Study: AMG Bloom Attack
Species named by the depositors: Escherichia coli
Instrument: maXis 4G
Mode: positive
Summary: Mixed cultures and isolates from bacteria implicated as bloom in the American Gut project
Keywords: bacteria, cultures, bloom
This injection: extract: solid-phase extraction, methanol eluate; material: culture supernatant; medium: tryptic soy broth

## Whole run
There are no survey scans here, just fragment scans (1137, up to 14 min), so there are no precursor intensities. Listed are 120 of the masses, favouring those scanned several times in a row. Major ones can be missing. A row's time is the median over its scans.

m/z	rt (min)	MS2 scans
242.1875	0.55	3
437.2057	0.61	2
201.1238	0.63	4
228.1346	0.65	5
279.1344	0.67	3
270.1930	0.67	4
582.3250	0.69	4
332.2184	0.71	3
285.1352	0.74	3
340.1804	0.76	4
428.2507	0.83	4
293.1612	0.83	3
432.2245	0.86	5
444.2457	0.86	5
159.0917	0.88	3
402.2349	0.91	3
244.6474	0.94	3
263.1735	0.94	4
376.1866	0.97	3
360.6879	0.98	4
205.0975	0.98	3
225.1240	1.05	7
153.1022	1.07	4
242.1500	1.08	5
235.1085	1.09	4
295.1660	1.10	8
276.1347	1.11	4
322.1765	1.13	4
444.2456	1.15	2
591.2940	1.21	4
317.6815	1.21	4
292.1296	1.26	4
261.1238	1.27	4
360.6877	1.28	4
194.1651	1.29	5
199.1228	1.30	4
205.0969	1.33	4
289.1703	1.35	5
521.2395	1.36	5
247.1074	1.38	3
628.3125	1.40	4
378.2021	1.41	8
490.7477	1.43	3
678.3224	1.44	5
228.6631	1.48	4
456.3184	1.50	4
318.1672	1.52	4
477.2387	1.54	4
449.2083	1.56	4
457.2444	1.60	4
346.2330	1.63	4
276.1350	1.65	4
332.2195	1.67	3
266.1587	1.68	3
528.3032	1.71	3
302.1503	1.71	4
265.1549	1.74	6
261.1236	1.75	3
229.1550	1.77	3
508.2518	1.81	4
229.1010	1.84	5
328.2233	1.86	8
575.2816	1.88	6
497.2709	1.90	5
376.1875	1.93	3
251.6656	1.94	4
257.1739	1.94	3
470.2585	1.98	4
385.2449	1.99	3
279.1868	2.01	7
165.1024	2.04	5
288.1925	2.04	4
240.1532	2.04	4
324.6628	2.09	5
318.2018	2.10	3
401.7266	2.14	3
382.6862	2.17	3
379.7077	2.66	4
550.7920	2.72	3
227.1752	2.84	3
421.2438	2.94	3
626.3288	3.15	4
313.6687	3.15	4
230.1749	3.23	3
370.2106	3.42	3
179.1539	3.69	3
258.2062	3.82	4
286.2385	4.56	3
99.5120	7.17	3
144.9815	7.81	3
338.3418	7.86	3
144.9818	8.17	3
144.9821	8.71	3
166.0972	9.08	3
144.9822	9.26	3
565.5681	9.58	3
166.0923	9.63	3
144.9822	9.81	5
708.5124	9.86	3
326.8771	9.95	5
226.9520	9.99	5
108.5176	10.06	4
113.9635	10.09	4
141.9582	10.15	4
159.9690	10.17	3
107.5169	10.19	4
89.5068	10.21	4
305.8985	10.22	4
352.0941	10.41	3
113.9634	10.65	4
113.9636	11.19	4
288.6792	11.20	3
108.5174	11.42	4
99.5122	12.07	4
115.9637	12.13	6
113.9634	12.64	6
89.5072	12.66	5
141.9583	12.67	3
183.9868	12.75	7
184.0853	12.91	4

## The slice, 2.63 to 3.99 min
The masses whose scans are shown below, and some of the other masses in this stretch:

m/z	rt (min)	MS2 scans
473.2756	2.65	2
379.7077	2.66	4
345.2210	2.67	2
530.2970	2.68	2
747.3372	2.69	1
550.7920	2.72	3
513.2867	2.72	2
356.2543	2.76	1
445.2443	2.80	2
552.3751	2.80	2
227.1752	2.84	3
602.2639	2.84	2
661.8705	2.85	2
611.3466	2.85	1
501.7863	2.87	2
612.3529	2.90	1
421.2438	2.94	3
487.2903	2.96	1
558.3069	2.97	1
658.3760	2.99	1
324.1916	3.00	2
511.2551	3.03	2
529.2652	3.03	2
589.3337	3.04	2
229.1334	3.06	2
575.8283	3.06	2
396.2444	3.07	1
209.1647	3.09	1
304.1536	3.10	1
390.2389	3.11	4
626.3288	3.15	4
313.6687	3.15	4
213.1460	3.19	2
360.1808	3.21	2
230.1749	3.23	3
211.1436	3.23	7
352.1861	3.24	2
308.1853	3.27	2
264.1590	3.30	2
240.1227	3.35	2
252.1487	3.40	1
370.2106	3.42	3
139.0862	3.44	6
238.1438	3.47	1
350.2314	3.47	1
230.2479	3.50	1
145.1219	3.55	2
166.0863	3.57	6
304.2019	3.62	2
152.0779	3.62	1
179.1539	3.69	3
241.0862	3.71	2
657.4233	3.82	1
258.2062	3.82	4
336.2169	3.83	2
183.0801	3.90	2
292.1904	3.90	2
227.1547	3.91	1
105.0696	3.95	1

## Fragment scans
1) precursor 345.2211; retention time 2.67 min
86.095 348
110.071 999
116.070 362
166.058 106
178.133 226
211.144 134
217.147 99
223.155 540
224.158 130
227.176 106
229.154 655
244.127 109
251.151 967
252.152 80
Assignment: Reads as magnesium adduct ion (MgC13H34N2O5Na+).

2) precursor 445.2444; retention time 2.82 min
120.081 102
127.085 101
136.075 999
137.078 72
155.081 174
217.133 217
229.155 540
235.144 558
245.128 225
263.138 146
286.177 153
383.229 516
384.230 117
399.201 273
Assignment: Precursor loses C2H6O to 399.201. Tentative formulas, best first: C23H33N4O5+ 0.12.

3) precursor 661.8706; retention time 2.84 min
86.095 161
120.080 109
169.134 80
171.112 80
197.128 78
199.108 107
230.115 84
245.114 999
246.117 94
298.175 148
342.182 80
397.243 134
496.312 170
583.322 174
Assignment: Small ions: 86.095 C5H12N+. Commonly read as 86.095 (leucine or isoleucine immonium), though other structures fit.

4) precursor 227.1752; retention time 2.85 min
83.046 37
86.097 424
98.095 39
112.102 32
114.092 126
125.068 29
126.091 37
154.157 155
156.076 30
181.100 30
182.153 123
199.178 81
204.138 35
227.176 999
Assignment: Ion C12H23N2O2+, likely [M+H]+ of C12H22N2O2; structure open. This scan alone may not settle the call.
Annotated peaks: m/z 227.176 C12H23N2O2+ precursor; m/z 182.153 C11H20NO+ (loss of CH3NO); m/z 126.091 C7H12NO+ (loss of C5H11NO); m/z 114.092 C6H12NO+ (loss of C6H11NO); m/z 98.095 C6H12N+ (loss of C6H11NO2); m/z 86.097 C5H12N+ (loss of C7H11NO2)
Chance of each structure for C12H22N2O2 [M+H]+: Cyclo(L-leucyl-leucyl), CC(C)CC1NC(=O)C(CC(C)C)NC1=O 40%; Cyclo-(Leu-Ile), CCC(C)C1N=C(O)C(CC(C)C)N=C1O 9%; cyclo(L-isoleucyl-isoleucyl), CCC(C)C1NC(=O)C(C(C)CC)NC1=O 5%; other 46%

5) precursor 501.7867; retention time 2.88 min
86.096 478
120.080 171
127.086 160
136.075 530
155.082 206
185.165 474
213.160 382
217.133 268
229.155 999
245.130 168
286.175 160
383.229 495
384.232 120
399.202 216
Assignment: Small ions: 86.096 C5H12N+. Commonly read as 86.096 (leucine or isoleucine immonium), though other structures fit.

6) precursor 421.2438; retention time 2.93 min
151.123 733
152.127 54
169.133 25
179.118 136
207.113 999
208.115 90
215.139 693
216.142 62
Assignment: Ion C21H33N4O5+, likely [M+H]+ of C21H32N4O5; structure open.
Annotated peaks: m/z 215.139 C10H19N2O3+; m/z 207.113 C11H15N2O2+; m/z 179.118 C10H15N2O+; m/z 151.123 C9H15N2+

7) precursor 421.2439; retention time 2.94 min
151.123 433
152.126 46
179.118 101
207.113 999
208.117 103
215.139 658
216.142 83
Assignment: Ion C21H33N4O5+, likely [M+H]+ of C21H32N4O5; structure open. Likely class: Carboxylic acids and derivatives.
Annotated peaks: m/z 215.139 C10H19N2O3+; m/z 207.113 C11H15N2O2+; m/z 179.118 C10H15N2O+; m/z 151.123 C9H15N2+

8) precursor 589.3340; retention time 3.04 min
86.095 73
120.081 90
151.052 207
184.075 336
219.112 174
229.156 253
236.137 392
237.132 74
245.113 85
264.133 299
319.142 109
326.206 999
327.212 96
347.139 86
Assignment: Small ions: 120.081 C8H10N+, 86.095 C5H12N+.

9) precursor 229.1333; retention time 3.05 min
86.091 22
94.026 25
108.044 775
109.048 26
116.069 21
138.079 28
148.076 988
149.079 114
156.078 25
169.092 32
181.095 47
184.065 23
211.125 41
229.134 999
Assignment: Ion C14H17N2O+, likely [M+H]+ of C14H16N2O; structure open. This scan alone may not settle the call.
Annotated peaks: m/z 229.134 C14H17N2O+ precursor; m/z 211.125 C14H15N2+ (loss of H2O); m/z 148.076 C9H10NO+ (loss of C5H7N); m/z 108.044 C6H6NO+ (loss of C8H11N)

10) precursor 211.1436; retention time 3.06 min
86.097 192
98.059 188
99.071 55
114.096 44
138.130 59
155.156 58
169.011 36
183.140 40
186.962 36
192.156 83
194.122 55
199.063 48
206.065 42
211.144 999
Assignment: Tentative composition C11H19N2O2+.

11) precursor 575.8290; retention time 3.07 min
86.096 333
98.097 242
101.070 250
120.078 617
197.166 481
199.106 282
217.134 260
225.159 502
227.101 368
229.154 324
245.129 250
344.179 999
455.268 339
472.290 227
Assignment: Small ions: 101.070 C4H9N2O+, 98.097 C6H12N+, 86.096 C5H12N+. Commonly read as 86.096 (leucine or isoleucine immonium), though other structures fit.

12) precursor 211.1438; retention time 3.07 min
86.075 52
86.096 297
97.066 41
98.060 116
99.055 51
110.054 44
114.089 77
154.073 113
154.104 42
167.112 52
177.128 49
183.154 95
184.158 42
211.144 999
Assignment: Tentatively Cyclo(proline-leucine), CC(C)CC1NC(=O)C2CCCN2C1=O or a related isomer (C11H18N2O2, [M+H]+).

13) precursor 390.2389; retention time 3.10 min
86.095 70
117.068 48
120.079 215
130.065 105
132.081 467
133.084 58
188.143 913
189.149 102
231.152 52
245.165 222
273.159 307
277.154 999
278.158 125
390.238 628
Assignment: Tentative composition C21H32N3O4+.
Annotated peaks: m/z 390.238 C21H32N3O4+ precursor; m/z 277.154 C15H21N2O3+ (loss of C6H11NO); m/z 273.159 C16H21N2O2+ (loss of C5H11NO2); m/z 245.165 C15H21N2O+ (loss of C6H11NO3); m/z 188.143 C13H18N+; m/z 132.081 C9H10N+; m/z 130.065 C9H8N+; m/z 120.079 C8H10N+; m/z 86.095 C5H12N+

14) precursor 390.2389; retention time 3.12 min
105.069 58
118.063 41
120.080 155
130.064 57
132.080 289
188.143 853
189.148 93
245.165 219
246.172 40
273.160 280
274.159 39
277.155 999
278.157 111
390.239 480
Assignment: Tentative composition C21H32N3O4+.
Annotated peaks: m/z 390.239 C21H32N3O4+ precursor; m/z 277.155 C15H21N2O3+ (loss of C6H11NO); m/z 273.160 C16H21N2O2+ (loss of C5H11NO2); m/z 245.165 C15H21N2O+ (loss of C6H11NO3); m/z 188.143 C13H18N+; m/z 132.080 C9H10N+; m/z 130.064 C9H8N+; m/z 120.080 C8H10N+; m/z 105.069 C8H9+

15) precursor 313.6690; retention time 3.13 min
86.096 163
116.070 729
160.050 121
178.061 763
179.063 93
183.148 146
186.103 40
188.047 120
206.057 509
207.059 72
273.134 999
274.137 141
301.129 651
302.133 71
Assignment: Small ions: 86.096 C5H12N+. Commonly read as 86.096 (leucine or isoleucine immonium), though other structures fit.

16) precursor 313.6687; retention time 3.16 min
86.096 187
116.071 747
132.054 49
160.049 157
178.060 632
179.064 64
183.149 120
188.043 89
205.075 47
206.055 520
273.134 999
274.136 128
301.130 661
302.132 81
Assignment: Small ions: 86.096 C5H12N+. Commonly read as 86.096 (leucine or isoleucine immonium), though other structures fit.

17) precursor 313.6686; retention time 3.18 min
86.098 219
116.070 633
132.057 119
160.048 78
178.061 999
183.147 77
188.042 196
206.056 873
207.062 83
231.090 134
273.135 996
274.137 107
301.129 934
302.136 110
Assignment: Small ions: 86.098 C5H12N+. Commonly read as 86.098 (leucine or isoleucine immonium), though other structures fit.

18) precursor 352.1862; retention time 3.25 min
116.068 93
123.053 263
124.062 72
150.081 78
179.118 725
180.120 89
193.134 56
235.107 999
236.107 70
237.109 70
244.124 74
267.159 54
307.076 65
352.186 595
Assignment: Tentative formulas, best first: C17H26N3O5+ 0.09.

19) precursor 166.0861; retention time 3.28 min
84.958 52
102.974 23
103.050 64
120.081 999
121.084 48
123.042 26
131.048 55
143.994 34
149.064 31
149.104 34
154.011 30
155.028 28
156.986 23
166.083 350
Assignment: Likely Phenylalanine, NC(Cc1ccccc1)C(=O)O (C9H11NO2, [M+H]+). This scan alone may not settle the call.
Annotated peaks: m/z 131.048 C9H7O+ (loss of H2O + NH3); m/z 120.081 C8H10N+ phenylalanine immonium
Chance of each structure for C9H11NO2 [M+H]+: Phenylalanine, NC(Cc1ccccc1)C(=O)O 75%; other 25%

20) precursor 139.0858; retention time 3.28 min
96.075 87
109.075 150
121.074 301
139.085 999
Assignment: Tentative composition C7H11N2O+.

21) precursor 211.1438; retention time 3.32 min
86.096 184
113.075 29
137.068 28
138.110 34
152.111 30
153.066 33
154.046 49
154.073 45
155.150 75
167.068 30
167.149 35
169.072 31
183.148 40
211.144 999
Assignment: Tentative composition C11H19N2O2+.

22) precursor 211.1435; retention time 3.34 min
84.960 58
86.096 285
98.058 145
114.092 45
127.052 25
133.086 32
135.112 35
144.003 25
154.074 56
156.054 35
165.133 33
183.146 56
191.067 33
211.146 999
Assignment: Ion C11H19N2O2+, likely [M+H]+ of C11H18N2O2; structure open.
Annotated peaks: m/z 211.146 C11H19N2O2+ precursor; m/z 135.112 C5H15N2O2+ (loss of C6H4); m/z 114.092 C6H12NO+ (loss of C5H7NO); m/z 86.096 C5H12N+ (loss of C6H7NO2)
Chance of each structure for C11H18N2O2 [M+H]+: Cyclo(proline-leucine), CC(C)CC1NC(=O)C2CCCN2C1=O 34%; CCCCC1NC(=O)C2CCCN2C1=O 3%; other 63%

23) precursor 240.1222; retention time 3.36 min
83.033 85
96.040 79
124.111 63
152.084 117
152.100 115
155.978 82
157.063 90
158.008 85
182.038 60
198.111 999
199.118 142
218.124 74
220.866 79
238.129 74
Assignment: Ion C12H18NO4+, likely [M+H]+ of C12H17NO4; structure open. This scan alone may not settle the call.
Annotated peaks: m/z 198.111 C10H16NO3+ (loss of C2H2O); m/z 157.063 C11H9O+; m/z 124.111 C8H14N+ (loss of C4H4O4)

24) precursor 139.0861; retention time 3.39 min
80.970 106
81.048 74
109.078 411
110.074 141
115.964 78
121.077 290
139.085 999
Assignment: Ion formula C7H11N2O+; adduct and structure open. This scan alone may not settle the call.

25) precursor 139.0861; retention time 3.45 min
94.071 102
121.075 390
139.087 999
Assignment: Ion C7H11N2O+, likely [M+H]+ of C7H10N2O; structure open. This scan alone may not settle the call.
Annotated peaks: m/z 139.087 C7H11N2O+ precursor; m/z 121.075 C7H9N2+ (loss of H2O)

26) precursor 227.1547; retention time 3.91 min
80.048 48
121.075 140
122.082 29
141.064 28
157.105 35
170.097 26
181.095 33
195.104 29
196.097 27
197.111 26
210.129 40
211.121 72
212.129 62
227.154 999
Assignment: Ion C15H19N2+, likely [M+H]+ of C15H18N2; structure open.
Annotated peaks: m/z 227.154 C15H19N2+ precursor; m/z 211.121 C14H15N2+ (loss of CH4); m/z 210.129 C15H16N+ (loss of NH3); m/z 170.097 C12H12N+ (loss of C3H7N); m/z 121.075 C7H9N2+ (loss of C8H10); m/z 80.048 C5H6N+ (loss of C10H13N)
Chance of each structure for C15H18N2 [M+H]+: Pirlindole, Cc1ccc2c(c1)c1c3n2CCNC3CCC1 10%; Cc1ccc2nc3c(c(N)c2c1)CCCCC3 6%; 5,7-dimethyl-1,2,3,4-tetrahydroacridin-9-amine, Cc1cc(C)c2nc3c(c(N)c2c1)CCCC3 4%; other 80%

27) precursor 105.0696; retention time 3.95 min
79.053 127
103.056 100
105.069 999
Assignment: Ion formula C8H9+; adduct and structure open.
Annotated peaks: m/z 105.069 C8H9+ precursor; m/z 79.053 C6H7+ (loss of C2H2)
Chance of each structure for C8H10O [M+H-H2O]+: 1-Phenylethanol, CC(O)c1ccccc1 29%; 1-ethenylcyclohexa-2,4-dien-1-ol, C=CC1(O)C=CC=CC1 4%; other 67%

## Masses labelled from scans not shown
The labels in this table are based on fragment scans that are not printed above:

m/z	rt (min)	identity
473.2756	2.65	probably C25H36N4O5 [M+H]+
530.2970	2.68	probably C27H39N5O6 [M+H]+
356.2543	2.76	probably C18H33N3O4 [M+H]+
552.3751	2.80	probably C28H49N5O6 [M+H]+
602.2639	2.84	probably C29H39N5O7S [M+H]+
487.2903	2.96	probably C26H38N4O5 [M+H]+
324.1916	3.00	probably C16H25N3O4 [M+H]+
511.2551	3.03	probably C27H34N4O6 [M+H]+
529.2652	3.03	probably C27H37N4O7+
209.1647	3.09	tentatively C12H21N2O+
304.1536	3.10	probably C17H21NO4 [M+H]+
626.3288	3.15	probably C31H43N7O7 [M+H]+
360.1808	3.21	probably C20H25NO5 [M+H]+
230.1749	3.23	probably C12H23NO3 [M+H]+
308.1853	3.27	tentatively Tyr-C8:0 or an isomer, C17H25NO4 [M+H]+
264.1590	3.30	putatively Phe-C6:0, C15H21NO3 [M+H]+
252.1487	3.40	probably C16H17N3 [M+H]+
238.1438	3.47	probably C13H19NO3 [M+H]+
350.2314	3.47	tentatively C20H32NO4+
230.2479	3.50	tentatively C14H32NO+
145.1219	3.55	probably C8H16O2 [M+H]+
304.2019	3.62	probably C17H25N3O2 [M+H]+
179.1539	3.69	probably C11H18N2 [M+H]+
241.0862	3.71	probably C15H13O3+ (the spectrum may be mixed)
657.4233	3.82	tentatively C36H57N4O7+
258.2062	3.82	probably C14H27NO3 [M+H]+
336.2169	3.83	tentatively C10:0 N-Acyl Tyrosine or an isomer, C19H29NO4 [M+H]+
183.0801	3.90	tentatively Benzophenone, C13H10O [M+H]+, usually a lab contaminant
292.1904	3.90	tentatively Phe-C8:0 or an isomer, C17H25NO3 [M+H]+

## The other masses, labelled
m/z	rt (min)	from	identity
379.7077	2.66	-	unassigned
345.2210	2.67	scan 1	probably a magnesium adduct ion
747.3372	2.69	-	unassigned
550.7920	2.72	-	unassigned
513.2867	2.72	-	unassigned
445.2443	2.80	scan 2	unassigned
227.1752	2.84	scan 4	probably C12H22N2O2 [M+H]+
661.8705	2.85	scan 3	unassigned
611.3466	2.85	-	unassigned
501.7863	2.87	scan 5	unassigned
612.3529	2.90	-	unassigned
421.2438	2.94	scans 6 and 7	probably C21H32N4O5 [M+H]+
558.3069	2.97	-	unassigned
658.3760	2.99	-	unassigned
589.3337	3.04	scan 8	unassigned
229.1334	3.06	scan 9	probably C14H16N2O [M+H]+
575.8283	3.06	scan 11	unassigned
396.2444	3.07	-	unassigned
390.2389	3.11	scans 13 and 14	tentatively C21H32N3O4+
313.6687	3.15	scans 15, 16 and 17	unassigned
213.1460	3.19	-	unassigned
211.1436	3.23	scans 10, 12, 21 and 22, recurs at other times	tentatively Cyclo(proline-leucine) or an isomer, C11H18N2O2 [M+H]+ (perhaps background, or a peak's tail)
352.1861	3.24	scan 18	unassigned
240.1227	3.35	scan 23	probably C12H17NO4 [M+H]+
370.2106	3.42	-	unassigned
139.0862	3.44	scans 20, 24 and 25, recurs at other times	probably C7H10N2O [M+H]+ (perhaps background, or a peak's tail)
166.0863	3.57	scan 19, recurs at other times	likely Phenylalanine, C9H11NO2 [M+H]+ (perhaps background, or a peak's tail)
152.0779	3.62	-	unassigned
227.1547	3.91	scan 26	probably C15H18N2 [M+H]+
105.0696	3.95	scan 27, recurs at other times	C8H9+ (perhaps background, or a peak's tail)